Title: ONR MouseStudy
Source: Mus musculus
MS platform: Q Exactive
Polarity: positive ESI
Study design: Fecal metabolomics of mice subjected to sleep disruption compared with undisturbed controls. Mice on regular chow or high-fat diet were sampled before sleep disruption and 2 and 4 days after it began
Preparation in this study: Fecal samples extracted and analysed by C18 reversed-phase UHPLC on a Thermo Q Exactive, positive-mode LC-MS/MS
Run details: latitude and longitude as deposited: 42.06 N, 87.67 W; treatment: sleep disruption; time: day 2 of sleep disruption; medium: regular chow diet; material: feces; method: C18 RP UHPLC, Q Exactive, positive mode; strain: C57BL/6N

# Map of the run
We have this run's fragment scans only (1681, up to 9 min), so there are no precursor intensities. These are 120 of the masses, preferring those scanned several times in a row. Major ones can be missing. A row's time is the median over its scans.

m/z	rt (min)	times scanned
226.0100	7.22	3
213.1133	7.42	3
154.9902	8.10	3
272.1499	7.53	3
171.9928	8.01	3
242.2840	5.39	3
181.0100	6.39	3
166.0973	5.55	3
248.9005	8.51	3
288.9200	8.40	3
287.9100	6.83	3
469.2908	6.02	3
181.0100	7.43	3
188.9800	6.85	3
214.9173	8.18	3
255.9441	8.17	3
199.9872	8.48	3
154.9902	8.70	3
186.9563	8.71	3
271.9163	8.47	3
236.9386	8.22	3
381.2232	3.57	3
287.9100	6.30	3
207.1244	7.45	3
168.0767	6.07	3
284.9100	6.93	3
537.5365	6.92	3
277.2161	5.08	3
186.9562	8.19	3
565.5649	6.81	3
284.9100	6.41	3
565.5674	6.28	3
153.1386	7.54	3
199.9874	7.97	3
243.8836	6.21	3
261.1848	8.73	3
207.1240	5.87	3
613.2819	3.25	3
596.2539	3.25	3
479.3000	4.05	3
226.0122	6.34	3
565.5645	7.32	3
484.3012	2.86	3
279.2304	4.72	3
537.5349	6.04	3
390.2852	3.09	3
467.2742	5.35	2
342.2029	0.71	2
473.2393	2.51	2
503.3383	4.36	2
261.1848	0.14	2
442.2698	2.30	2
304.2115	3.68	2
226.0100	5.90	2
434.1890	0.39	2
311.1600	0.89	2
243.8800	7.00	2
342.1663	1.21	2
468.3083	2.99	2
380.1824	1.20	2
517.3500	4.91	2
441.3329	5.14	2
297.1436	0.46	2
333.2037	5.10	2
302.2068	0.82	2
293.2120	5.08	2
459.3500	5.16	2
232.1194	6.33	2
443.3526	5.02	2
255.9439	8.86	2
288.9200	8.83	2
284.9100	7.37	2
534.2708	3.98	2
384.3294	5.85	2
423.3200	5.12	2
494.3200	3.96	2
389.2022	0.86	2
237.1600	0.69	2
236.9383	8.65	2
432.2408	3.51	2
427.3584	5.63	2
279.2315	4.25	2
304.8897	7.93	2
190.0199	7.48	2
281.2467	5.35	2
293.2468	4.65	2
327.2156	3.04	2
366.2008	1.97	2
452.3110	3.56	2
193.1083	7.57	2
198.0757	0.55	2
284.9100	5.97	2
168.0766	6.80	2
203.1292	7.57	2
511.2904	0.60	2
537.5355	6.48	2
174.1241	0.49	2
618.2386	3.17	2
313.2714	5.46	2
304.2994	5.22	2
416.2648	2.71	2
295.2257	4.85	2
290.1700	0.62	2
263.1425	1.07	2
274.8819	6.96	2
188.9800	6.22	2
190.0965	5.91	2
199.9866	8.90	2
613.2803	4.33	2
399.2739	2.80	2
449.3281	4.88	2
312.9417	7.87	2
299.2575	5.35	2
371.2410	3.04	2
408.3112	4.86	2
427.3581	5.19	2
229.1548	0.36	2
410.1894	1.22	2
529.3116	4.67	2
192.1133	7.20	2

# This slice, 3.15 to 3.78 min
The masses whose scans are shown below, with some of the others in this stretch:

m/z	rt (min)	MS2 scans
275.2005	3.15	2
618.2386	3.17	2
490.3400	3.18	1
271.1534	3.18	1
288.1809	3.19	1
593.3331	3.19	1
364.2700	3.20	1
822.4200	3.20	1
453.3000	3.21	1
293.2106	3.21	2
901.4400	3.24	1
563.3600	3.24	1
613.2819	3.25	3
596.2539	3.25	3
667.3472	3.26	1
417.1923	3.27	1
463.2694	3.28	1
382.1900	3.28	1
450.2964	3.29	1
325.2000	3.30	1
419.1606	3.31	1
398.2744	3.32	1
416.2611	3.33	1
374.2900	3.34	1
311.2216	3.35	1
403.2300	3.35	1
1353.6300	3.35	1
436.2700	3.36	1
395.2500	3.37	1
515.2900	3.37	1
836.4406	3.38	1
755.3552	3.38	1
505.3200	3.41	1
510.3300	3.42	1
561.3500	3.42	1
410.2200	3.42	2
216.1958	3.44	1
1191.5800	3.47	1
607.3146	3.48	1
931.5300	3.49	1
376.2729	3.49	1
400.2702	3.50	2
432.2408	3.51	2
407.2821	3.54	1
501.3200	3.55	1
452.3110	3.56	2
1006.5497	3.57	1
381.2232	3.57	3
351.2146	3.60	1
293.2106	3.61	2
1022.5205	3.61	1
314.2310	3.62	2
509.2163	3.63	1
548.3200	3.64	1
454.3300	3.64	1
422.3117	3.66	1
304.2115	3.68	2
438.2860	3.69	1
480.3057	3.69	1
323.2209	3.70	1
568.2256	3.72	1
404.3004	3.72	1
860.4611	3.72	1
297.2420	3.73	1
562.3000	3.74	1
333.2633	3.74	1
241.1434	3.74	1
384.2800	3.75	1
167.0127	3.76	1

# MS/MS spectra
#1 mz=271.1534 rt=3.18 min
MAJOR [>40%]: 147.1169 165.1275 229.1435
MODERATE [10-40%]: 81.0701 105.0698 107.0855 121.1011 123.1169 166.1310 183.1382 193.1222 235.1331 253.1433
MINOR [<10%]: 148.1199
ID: Ion C14H23O5+, likely [M+H]+ of C14H22O5; structure open. (p = 0.92).
Peak assignments:
  253.1433 C14H21O4+ (loss of H2O)
  235.1331 C14H19O3+ (loss of 2 H2O)
  229.1435 C12H21O4+ (loss of C2H2O)
  193.1222 C12H17O2+ (loss of C2H6O3)
  183.1382 C11H19O2+ (loss of C3H4O3)
  165.1275 C11H17O+
  147.1169 C11H15+
  123.1169 C9H15+
  121.1011 C9H13+
  107.0855 C8H11+
  105.0698 C8H9+
  81.0701 C6H9+

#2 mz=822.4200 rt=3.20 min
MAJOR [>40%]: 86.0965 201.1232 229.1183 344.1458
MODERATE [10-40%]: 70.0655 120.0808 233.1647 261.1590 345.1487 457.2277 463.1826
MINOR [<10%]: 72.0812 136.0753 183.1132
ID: Ion C38H60N7O13+, likely [M+H]+ of C38H59N7O13; structure open. (p = 0.93). Likely class: Polypeptides.
Peak assignments:
  261.1590 C15H21N2O2+
  233.1647 C14H21N2O+
  201.1232 C9H17N2O3+
  183.1132 C9H15N2O2+
  136.0753 C8H10NO+
  120.0808 C8H10N+
  86.0965 C5H12N+
  72.0812 C4H10N+
  70.0655 C4H8N+

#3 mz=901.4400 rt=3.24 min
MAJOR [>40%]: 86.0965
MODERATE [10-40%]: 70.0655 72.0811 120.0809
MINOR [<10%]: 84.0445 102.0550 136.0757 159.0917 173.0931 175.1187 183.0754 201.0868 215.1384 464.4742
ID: Fragments with one fitting formula: 159.0917 C10H11N2+, 120.0809 C8H10N+, 102.0550 C4H8NO2+, 86.0965 C5H12N+, 84.0445 C4H6NO+, 72.0811 C4H10N+, 70.0655 C4H8N+. Often a marker: 120.0809 (phenylalanine immonium), 86.0965 (leucine or isoleucine immonium), 70.0655 (proline immonium); isomers are possible.

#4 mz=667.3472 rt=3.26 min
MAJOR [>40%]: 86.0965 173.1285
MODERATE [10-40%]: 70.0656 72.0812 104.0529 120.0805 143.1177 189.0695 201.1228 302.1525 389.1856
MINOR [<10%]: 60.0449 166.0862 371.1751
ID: Ion C31H51N6O8S+, likely [M+H]+ of C31H50N6O8S; structure open. (p = 0.82).
Peak assignments:
  389.1856 C16H29N4O5S+
  201.1228 C9H17N2O3+
  173.1285 C8H17N2O2+
  166.0862 C9H12NO2+
  143.1177 C7H15N2O+
  120.0805 C8H10N+
  104.0529 C4H10NS+
  86.0965 C5H12N+
  72.0812 C4H10N+
  70.0656 C4H8N+
  60.0449 C2H6NO+

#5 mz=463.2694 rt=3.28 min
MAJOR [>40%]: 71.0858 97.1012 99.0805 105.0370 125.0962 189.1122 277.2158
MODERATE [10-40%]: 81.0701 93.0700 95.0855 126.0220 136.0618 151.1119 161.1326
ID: Fragments with one fitting formula: 161.1326 C12H17+, 97.1012 C7H13+, 95.0855 C7H11+, 93.0700 C7H9+, 81.0701 C6H9+, 71.0858 C5H11+. Formula candidates: C27H35N4O3+ 0.19.

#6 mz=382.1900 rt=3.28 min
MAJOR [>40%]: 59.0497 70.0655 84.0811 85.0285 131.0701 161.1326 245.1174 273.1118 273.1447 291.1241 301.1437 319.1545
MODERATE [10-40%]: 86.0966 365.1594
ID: Fragments with one fitting formula: 161.1326 C12H17+, 86.0966 C5H12N+, 85.0285 C4H5O2+, 84.0811 C5H10N+, 70.0655 C4H8N+, 59.0497 C3H7O+. Often a marker: 86.0966 (leucine or isoleucine immonium), 84.0811 (lysine or pipecolate immonium), 70.0655 (proline immonium); isomers are possible.

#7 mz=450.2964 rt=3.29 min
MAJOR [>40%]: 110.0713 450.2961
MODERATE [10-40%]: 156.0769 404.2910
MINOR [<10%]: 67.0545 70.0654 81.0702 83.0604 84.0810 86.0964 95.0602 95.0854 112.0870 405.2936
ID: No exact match. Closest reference: FA 18:2 amide of histidine ([M+H]+ 418.3064), shifted by +31.9898 (+O2). Likely C24H39N3O5, observed as [M+H]+. The link is tentative.
Peak assignments:
  450.2961 C24H40N3O5+ (precursor)
  404.2910 C23H38N3O3+ (loss of CH2O2)
  156.0769 C6H10N3O2+
  112.0870 C5H10N3+
  110.0713 C5H8N3+
  95.0854 C7H11+
  95.0602 C5H7N2+
  83.0604 C4H7N2+
  81.0702 C6H9+

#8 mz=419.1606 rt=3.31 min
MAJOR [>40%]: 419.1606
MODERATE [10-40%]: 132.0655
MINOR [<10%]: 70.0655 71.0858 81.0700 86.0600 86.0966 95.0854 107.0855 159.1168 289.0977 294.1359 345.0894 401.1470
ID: Ion C19H28N2NaO5S+, likely [M+Na]+ of C19H28N2O5S; structure open. Another ion of the same compound would help confirm this. (p = 0.79).
Peak assignments:
  419.1606 C19H28N2NaO5S+ (precursor)
  345.0894 C15H18N2NaO4S+ (loss of C4H10O)
  294.1359 C12H24NO5S+
  289.0977 C13H18N2NaO2S+
  159.1168 C12H15+
  132.0655 C5H10NO3+
  107.0855 C8H11+
  95.0854 C7H11+
  86.0966 C5H12N+
  86.0600 C4H8NO+
  81.0700 C6H9+
  71.0858 C5H11+
  70.0655 C4H8N+

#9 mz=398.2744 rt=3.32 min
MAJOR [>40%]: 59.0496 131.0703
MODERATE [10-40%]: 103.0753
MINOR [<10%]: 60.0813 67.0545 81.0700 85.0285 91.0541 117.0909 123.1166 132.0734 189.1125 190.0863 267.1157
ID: Ion C18H40NO8+, likely [M+NH4]+ of C18H36O8; structure open. (p = 0.95). Likely class: Organooxygen compounds.
Chance of each structure for C18H36O8 [M+NH4]+:
  CC(O)COC(C)COC(C)COC(C)COC(C)COC(C)C(=O)O (in silico), p=20%
  CC(O)COC(C)COC(C)COC(C)C(=O)OC(C)COC(C)CO, p=3%
  other, p=77%
Peak assignments:
  190.0863 C11H12NO2+
  131.0703 C6H11O3+
  123.1166 C9H15+
  117.0909 C6H13O2+
  103.0753 C5H11O2+
  91.0541 C7H7+
  85.0285 C4H5O2+
  81.0700 C6H9+
  67.0545 C5H7+
  59.0496 C3H7O+

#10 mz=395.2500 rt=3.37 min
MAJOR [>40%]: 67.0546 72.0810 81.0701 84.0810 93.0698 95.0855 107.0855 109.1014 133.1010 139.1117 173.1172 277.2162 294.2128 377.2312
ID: Fragments with one fitting formula: 133.1010 C10H13+, 109.1014 C8H13+, 107.0855 C8H11+, 95.0855 C7H11+, 93.0698 C7H9+, 84.0810 C5H10N+, 81.0701 C6H9+, 72.0810 C4H10N+, 67.0546 C5H7+. Often a marker: 84.0810 (lysine or pipecolate immonium); isomers are possible.

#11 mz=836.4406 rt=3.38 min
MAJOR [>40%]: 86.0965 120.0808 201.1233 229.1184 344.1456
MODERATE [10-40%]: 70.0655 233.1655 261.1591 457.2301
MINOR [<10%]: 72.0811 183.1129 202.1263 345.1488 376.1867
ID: Ion C39H62N7O13+, likely [M+H]+ of C39H61N7O13; structure open. (p = 0.93). Likely class: Polypeptides.
Peak assignments:
  261.1591 C15H21N2O2+
  233.1655 C14H21N2O+
  201.1233 C9H17N2O3+
  183.1129 C9H15N2O2+
  120.0808 C8H10N+
  86.0965 C5H12N+
  72.0811 C4H10N+
  70.0655 C4H8N+

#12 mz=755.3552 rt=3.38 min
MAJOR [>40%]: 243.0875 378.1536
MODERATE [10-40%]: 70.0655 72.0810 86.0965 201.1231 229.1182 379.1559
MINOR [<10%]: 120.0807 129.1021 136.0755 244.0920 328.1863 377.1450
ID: Fragments with one fitting formula: 120.0807 C8H10N+, 86.0965 C5H12N+, 72.0810 C4H10N+, 70.0655 C4H8N+. Often a marker: 86.0965 (leucine or isoleucine immonium); isomers are possible.

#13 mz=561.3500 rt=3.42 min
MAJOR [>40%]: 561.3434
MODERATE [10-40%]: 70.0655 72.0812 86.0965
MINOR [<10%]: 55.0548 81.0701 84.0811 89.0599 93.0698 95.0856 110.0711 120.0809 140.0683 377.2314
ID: Fragments with one fitting formula: 120.0809 C8H10N+, 95.0856 C7H11+, 93.0698 C7H9+, 89.0599 C4H9O2+, 86.0965 C5H12N+, 84.0811 C5H10N+, 81.0701 C6H9+, 72.0812 C4H10N+, 70.0655 C4H8N+, 55.0548 C4H7+. Often a marker: 120.0809 (phenylalanine immonium), 89.0599 (polyethylene glycol unit), 86.0965 (leucine or isoleucine immonium); isomers are possible. Formula candidates: C26H49N4O9+ 0.12.

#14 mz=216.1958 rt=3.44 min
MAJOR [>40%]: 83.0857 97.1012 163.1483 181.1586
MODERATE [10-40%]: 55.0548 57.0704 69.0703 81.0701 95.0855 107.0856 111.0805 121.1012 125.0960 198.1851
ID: Ion formula C12H26NO2+; adduct and structure open. (p = 1.00). Likely class: Fatty Acyls.
Peak assignments:
  198.1851 C12H24NO+ (loss of H2O)
  181.1586 C12H21O+ (loss of H2O + NH3)
  163.1483 C12H19+ (loss of 2 H2O + NH3)
  121.1012 C9H13+
  111.0805 C7H11O+
  107.0856 C8H11+
  97.1012 C7H13+
  95.0855 C7H11+
  83.0857 C6H11+
  81.0701 C6H9+
  69.0703 C5H9+
  57.0704 C4H9+
  55.0548 C4H7+

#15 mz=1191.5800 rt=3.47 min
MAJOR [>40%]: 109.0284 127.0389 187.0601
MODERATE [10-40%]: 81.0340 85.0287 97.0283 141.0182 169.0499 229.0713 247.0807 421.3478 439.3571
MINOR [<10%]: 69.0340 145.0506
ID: Ion C57H91O26+, likely [M+H]+ of C57H90O26; structure open. (p = 0.93). Likely class: Organooxygen compounds.
Chance of each structure for C57H90O26 [M+H]+:
  CC(=O)OCC1OC(OC2C(O)COC(OC3C(O)C(C)(C)CC4C5=CCC6C7(C)CCC(OC8OC(C(=O)O)C(O)C(O)C8OC8OC(CO)C(O)C(O)C8O)C(C)(CO)C7CCC6(C)C5(C)CCC43C)C2O)C(O)C(OC(C)=O)C1O (in silico), p=7%
  CC(=O)OCC1OC(OC2C(O)COC(OC3C(O)C(C)(C)CC4C5=CCC6C7(C)CCC(OC8OC(C(=O)O)C(O)C(O)C8OC8OC(CO)C(O)C(O)C8O)C(C)(CO)C7CCC6(C)C5(C)CCC43C)C2O)C(O)C(O)C1OC(C)=O (in silico), p=6%
  other, p=87%
Peak assignments:
  439.3571 C30H47O2+
  421.3478 C30H45O+
  247.0807 C10H15O7+
  229.0713 C10H13O6+
  187.0601 C8H11O5+
  169.0499 C8H9O4+
  145.0506 C6H9O4+
  141.0182 C6H5O4+
  127.0389 C6H7O3+
  109.0284 C6H5O2+
  97.0283 C5H5O2+
  85.0287 C4H5O2+
  81.0340 C5H5O+
  69.0340 C4H5O+

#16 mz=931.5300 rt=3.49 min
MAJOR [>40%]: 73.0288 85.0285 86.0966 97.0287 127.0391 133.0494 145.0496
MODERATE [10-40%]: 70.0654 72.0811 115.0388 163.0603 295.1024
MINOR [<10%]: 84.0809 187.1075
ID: Fragments with one fitting formula: 115.0388 C5H7O3+, 86.0966 C5H12N+, 85.0285 C4H5O2+, 84.0809 C5H10N+, 73.0288 C3H5O2+, 72.0811 C4H10N+, 70.0654 C4H8N+. Often a marker: 86.0966 (leucine or isoleucine immonium), 70.0654 (proline immonium); isomers are possible.

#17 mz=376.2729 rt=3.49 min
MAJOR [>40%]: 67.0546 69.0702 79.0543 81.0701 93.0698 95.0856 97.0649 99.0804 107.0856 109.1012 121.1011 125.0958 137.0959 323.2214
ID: Ion C19H38NO6+, likely [M+NH4]+ of C19H34O6; structure open. (p = 0.97).
Peak assignments:
  323.2214 C19H31O4+ (loss of 2 H2O + NH3)
  137.0959 C9H13O+
  125.0958 C8H13O+
  121.1011 C9H13+
  109.1012 C8H13+
  107.0856 C8H11+
  99.0804 C6H11O+
  97.0649 C6H9O+
  95.0856 C7H11+
  93.0698 C7H9+
  81.0701 C6H9+
  79.0543 C6H7+
  69.0702 C5H9+
  67.0546 C5H7+

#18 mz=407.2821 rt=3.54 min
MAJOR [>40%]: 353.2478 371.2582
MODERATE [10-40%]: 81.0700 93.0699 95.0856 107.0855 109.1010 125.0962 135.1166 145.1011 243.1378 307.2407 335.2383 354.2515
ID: Ion C24H39O5+, likely [M+H]+ of C24H38O5; structure open. (p = 0.93). Likely class: Steroids and steroid derivatives.
Peak assignments:
  371.2582 C24H35O3+ (loss of 2 H2O)
  353.2478 C24H33O2+ (loss of 3 H2O)
  335.2383 C24H31O+
  307.2407 C23H31+
  145.1011 C11H13+
  135.1166 C10H15+
  125.0962 C8H13O+
  109.1010 C8H13+
  107.0855 C8H11+
  95.0856 C7H11+
  93.0699 C7H9+
  81.0700 C6H9+

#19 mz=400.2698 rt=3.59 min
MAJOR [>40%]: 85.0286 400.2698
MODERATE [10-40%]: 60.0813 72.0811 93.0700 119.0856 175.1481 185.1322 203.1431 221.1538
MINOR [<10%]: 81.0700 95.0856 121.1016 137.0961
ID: CAR 14:2;O2, C21H37NO6, [M+H]+; acylcarnitine by its class-specific fragments.
Peak assignments:
  400.2698 C21H38NO6+ (precursor)
  221.1538 C14H21O2+
  203.1431 C14H19O+
  185.1322 C14H17+
  175.1481 C13H19+
  137.0961 C9H13O+
  121.1016 C9H13+
  119.0856 C9H11+
  95.0856 C7H11+
  93.0700 C7H9+
  85.0286 C4H5O2+
  81.0700 C6H9+
  72.0811 C4H10N+
  60.0813 C3H10N+

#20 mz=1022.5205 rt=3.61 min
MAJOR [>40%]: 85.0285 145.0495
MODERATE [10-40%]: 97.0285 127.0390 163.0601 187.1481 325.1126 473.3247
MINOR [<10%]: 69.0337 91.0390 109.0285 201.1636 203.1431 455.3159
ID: Ion C48H80NO22+, likely [M+NH4]+ of C48H76O22; structure open. (p = 0.98).
Peak assignments:
  473.3247 C29H45O5+
  455.3159 C29H43O4+
  325.1126 C12H21O10+
  203.1431 C14H19O+
  201.1636 C15H21+
  187.1481 C14H19+
  163.0601 C6H11O5+
  145.0495 C6H9O4+
  127.0390 C6H7O3+
  109.0285 C6H5O2+
  97.0285 C5H5O2+
  91.0390 C3H7O3+
  85.0285 C4H5O2+
  69.0337 C4H5O+

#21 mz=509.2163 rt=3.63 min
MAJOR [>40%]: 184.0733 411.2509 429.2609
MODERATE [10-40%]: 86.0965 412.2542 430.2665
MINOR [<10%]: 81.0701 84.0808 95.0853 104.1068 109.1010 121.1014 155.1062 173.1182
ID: Precursor loses SO3 to 429.2609. Fragments with one fitting formula: 121.1014 C9H13+, 104.1068 C5H14NO+, 95.0853 C7H11+, 86.0965 C5H12N+, 81.0701 C6H9+.

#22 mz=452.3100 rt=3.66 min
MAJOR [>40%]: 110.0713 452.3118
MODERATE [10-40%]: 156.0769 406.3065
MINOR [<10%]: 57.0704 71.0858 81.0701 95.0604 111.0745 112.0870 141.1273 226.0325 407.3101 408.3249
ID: Level 3: related to FA 18:2 amide of histidine, with +H2O2 (+34.0055 Da). Likely C24H41N3O5, observed as [M+H]+. Reads as two hydroxyls across a double bond. The scaffold is a hypothesis.
Peak assignments:
  452.3118 C24H42N3O5+ (precursor)
  406.3065 C23H40N3O3+ (loss of CH2O2)
  156.0769 C6H10N3O2+
  112.0870 C5H10N3+
  110.0713 C5H8N3+
  95.0604 C5H7N2+
  81.0701 C6H9+

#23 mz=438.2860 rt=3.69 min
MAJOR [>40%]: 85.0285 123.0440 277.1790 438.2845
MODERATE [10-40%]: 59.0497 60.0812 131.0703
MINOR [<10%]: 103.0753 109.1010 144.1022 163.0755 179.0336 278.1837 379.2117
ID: [M+H]+ of CAR 17:4;O2, C24H39NO6 (rule-based lipid annotation).
Peak assignments:
  438.2845 C24H40NO6+ (precursor)
  379.2117 C21H31O6+ (loss of C3H9N)
  277.1790 C17H25O3+
  179.0336 C9H7O4+
  163.0755 C10H11O2+
  144.1022 C7H14NO2+
  131.0703 C6H11O3+
  123.0440 C7H7O2+
  109.1010 C8H13+
  103.0753 C5H11O2+
  85.0285 C4H5O2+
  60.0812 C3H10N+
  59.0497 C3H7O+

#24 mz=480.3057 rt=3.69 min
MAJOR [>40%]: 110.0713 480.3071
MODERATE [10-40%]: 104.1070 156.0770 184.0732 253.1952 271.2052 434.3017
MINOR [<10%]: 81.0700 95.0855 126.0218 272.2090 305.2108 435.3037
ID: lysophosphatidylcholine; LPC 15:1; C23H46NO7P; [M+H]+.
Peak assignments:
  480.3071 C23H47NO7P+ (precursor)
  434.3017 C22H45NO5P+ (loss of CH2O2)
  253.1952 C19H25+
  184.0732 C5H15NO4P+
  104.1070 C5H14NO+
  95.0855 C7H11+
  81.0700 C6H9+

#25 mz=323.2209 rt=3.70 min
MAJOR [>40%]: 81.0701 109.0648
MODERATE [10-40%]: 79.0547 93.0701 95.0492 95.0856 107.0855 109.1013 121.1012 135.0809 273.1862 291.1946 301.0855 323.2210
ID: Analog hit: FA 18:3;O2 | [M+H-H2O]+ | delta +30.0106 | +CH2O. Ion formula C19H31O4+. The formula is firmer than the structure.
Peak assignments:
  323.2210 C19H31O4+ (precursor)
  135.0809 C9H11O+
  121.1012 C9H13+
  109.1013 C8H13+
  109.0648 C7H9O+
  107.0855 C8H11+
  95.0856 C7H11+
  95.0492 C6H7O+
  93.0701 C7H9+
  81.0701 C6H9+
  79.0547 C6H7+

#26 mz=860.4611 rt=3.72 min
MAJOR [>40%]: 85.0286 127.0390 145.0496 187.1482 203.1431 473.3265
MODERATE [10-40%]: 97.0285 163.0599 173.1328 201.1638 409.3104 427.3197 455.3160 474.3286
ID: Ion C42H70NO17+, likely [M+NH4]+ of C42H66O17; structure open. (p = 0.99). Likely class: Prenol lipids.
Peak assignments:
  473.3265 C29H45O5+
  455.3160 C29H43O4+
  427.3197 C28H43O3+
  409.3104 C28H41O2+
  203.1431 C14H19O+
  201.1638 C15H21+
  187.1482 C14H19+
  173.1328 C13H17+
  163.0599 C6H11O5+
  145.0496 C6H9O4+
  127.0390 C6H7O3+
  97.0285 C5H5O2+
  85.0286 C4H5O2+

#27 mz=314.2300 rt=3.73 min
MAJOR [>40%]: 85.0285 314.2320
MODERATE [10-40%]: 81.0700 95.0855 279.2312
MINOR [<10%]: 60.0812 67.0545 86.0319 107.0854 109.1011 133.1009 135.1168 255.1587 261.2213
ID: Ion formula C17H32NO4+; adduct and structure open. (p = 1.00). Likely class: Fatty Acyls.
Peak assignments:
  314.2320 C17H32NO4+ (precursor)
  255.1587 C14H23O4+ (loss of C3H9N)
  135.1168 C10H15+
  109.1011 C8H13+
  107.0854 C8H11+
  95.0855 C7H11+
  85.0285 C4H5O2+
  81.0700 C6H9+
  67.0545 C5H7+
  60.0812 C3H10N+

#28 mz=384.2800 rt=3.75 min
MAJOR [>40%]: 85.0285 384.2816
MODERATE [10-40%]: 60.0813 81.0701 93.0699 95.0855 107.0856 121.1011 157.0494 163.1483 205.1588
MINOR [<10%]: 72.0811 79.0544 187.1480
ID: Fragments with one fitting formula: 163.1483 C12H19+, 121.1011 C9H13+, 107.0856 C8H11+, 95.0855 C7H11+, 93.0699 C7H9+, 85.0285 C4H5O2+, 81.0701 C6H9+, 79.0544 C6H7+, 72.0811 C4H10N+, 60.0813 C3H10N+. Often a marker: 85.0285 (the acylcarnitine marker); isomers are possible.

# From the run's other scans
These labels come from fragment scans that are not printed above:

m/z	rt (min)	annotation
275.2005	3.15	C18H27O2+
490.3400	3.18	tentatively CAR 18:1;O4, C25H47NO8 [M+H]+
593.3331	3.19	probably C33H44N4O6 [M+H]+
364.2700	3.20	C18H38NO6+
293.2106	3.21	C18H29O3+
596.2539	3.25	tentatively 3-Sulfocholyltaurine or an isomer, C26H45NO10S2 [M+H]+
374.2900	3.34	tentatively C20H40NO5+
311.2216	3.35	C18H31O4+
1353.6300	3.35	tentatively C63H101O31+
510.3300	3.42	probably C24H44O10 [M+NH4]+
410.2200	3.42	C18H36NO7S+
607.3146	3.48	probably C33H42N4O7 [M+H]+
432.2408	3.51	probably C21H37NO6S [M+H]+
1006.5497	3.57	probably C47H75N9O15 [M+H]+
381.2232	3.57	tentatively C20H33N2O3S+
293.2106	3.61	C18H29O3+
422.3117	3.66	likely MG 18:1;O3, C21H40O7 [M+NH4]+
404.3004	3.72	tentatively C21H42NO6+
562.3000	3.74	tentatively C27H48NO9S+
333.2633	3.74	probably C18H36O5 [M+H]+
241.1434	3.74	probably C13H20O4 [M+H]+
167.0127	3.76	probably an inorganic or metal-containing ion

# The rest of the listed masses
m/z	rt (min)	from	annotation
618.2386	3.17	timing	probably [M+Na]+ of the molecule that gives 596.2539 (tentatively 3-Sulfocholyltaurine or an isomer)
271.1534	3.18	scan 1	probably C14H22O5 [M+H]+
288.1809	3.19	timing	probably [M+NH4]+ of the molecule that gives 271.1534 (C14H22O5)
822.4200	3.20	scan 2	probably C38H59N7O13 [M+H]+
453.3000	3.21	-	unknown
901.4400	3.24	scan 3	unknown
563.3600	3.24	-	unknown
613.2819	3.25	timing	probably [M+NH4]+ of the molecule that gives 596.2539 (tentatively 3-Sulfocholyltaurine or an isomer)
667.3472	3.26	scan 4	probably C31H50N6O8S [M+H]+
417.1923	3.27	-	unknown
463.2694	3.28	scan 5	unknown
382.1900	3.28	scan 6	unknown
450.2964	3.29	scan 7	probably C24H39N3O5 [M+H]+
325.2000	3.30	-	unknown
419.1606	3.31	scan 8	probably C19H28N2O5S [M+Na]+
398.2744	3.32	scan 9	probably C18H36O8 [M+NH4]+
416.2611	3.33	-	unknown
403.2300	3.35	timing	probably [M+Na]+ of the molecule that gives 398.2744 (C18H36O8)
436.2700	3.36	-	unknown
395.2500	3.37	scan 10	unknown
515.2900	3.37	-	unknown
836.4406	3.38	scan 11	probably C39H61N7O13 [M+H]+
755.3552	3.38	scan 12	unknown
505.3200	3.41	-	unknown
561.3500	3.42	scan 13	unknown
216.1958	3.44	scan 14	C12H26NO2+
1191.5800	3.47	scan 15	probably C57H90O26 [M+H]+
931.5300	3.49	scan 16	unknown
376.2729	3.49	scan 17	probably C19H34O6 [M+NH4]+
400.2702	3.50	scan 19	CAR 14:2;O2, C21H37NO6 [M+H]+
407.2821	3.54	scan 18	probably C24H38O5 [M+H]+
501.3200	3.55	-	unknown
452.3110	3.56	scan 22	probably C24H41N3O5 [M+H]+
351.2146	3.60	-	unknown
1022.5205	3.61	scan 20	probably C48H76O22 [M+NH4]+
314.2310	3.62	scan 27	C17H32NO4+
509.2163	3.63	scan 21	unknown
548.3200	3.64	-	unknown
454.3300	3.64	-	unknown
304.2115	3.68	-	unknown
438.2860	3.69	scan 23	CAR 17:4;O2, C24H39NO6 [M+H]+
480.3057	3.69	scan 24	LPC 15:1, C23H46NO7P [M+H]+
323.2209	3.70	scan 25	C19H31O4+
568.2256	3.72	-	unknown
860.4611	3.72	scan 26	probably C42H66O17 [M+NH4]+
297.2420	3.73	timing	probably [M+H-2H2O]+ of the molecule that gives 333.2633 (C18H36O5)
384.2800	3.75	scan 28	unknown

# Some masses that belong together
- At 3.18 min, 2 masses probably come from one molecule, C14H22O5: 271.1534 [M+H]+ and 288.1809 [M+NH4]+.
- At 3.25 min, 3 masses probably come from one molecule, tentatively 3-Sulfocholyltaurine or an isomer (C26H45NO10S2): 596.2539 [M+H]+, 618.2386 [M+Na]+ and 613.2819 [M+NH4]+.
- At 3.32 min, 2 masses probably come from one molecule, C18H36O8: 398.2744 [M+NH4]+ and 403.2300 [M+Na]+.
- At 3.74 min, 2 masses probably come from one molecule, C18H36O5: 333.2633 [M+H]+ and 297.2420 [M+H-2H2O]+.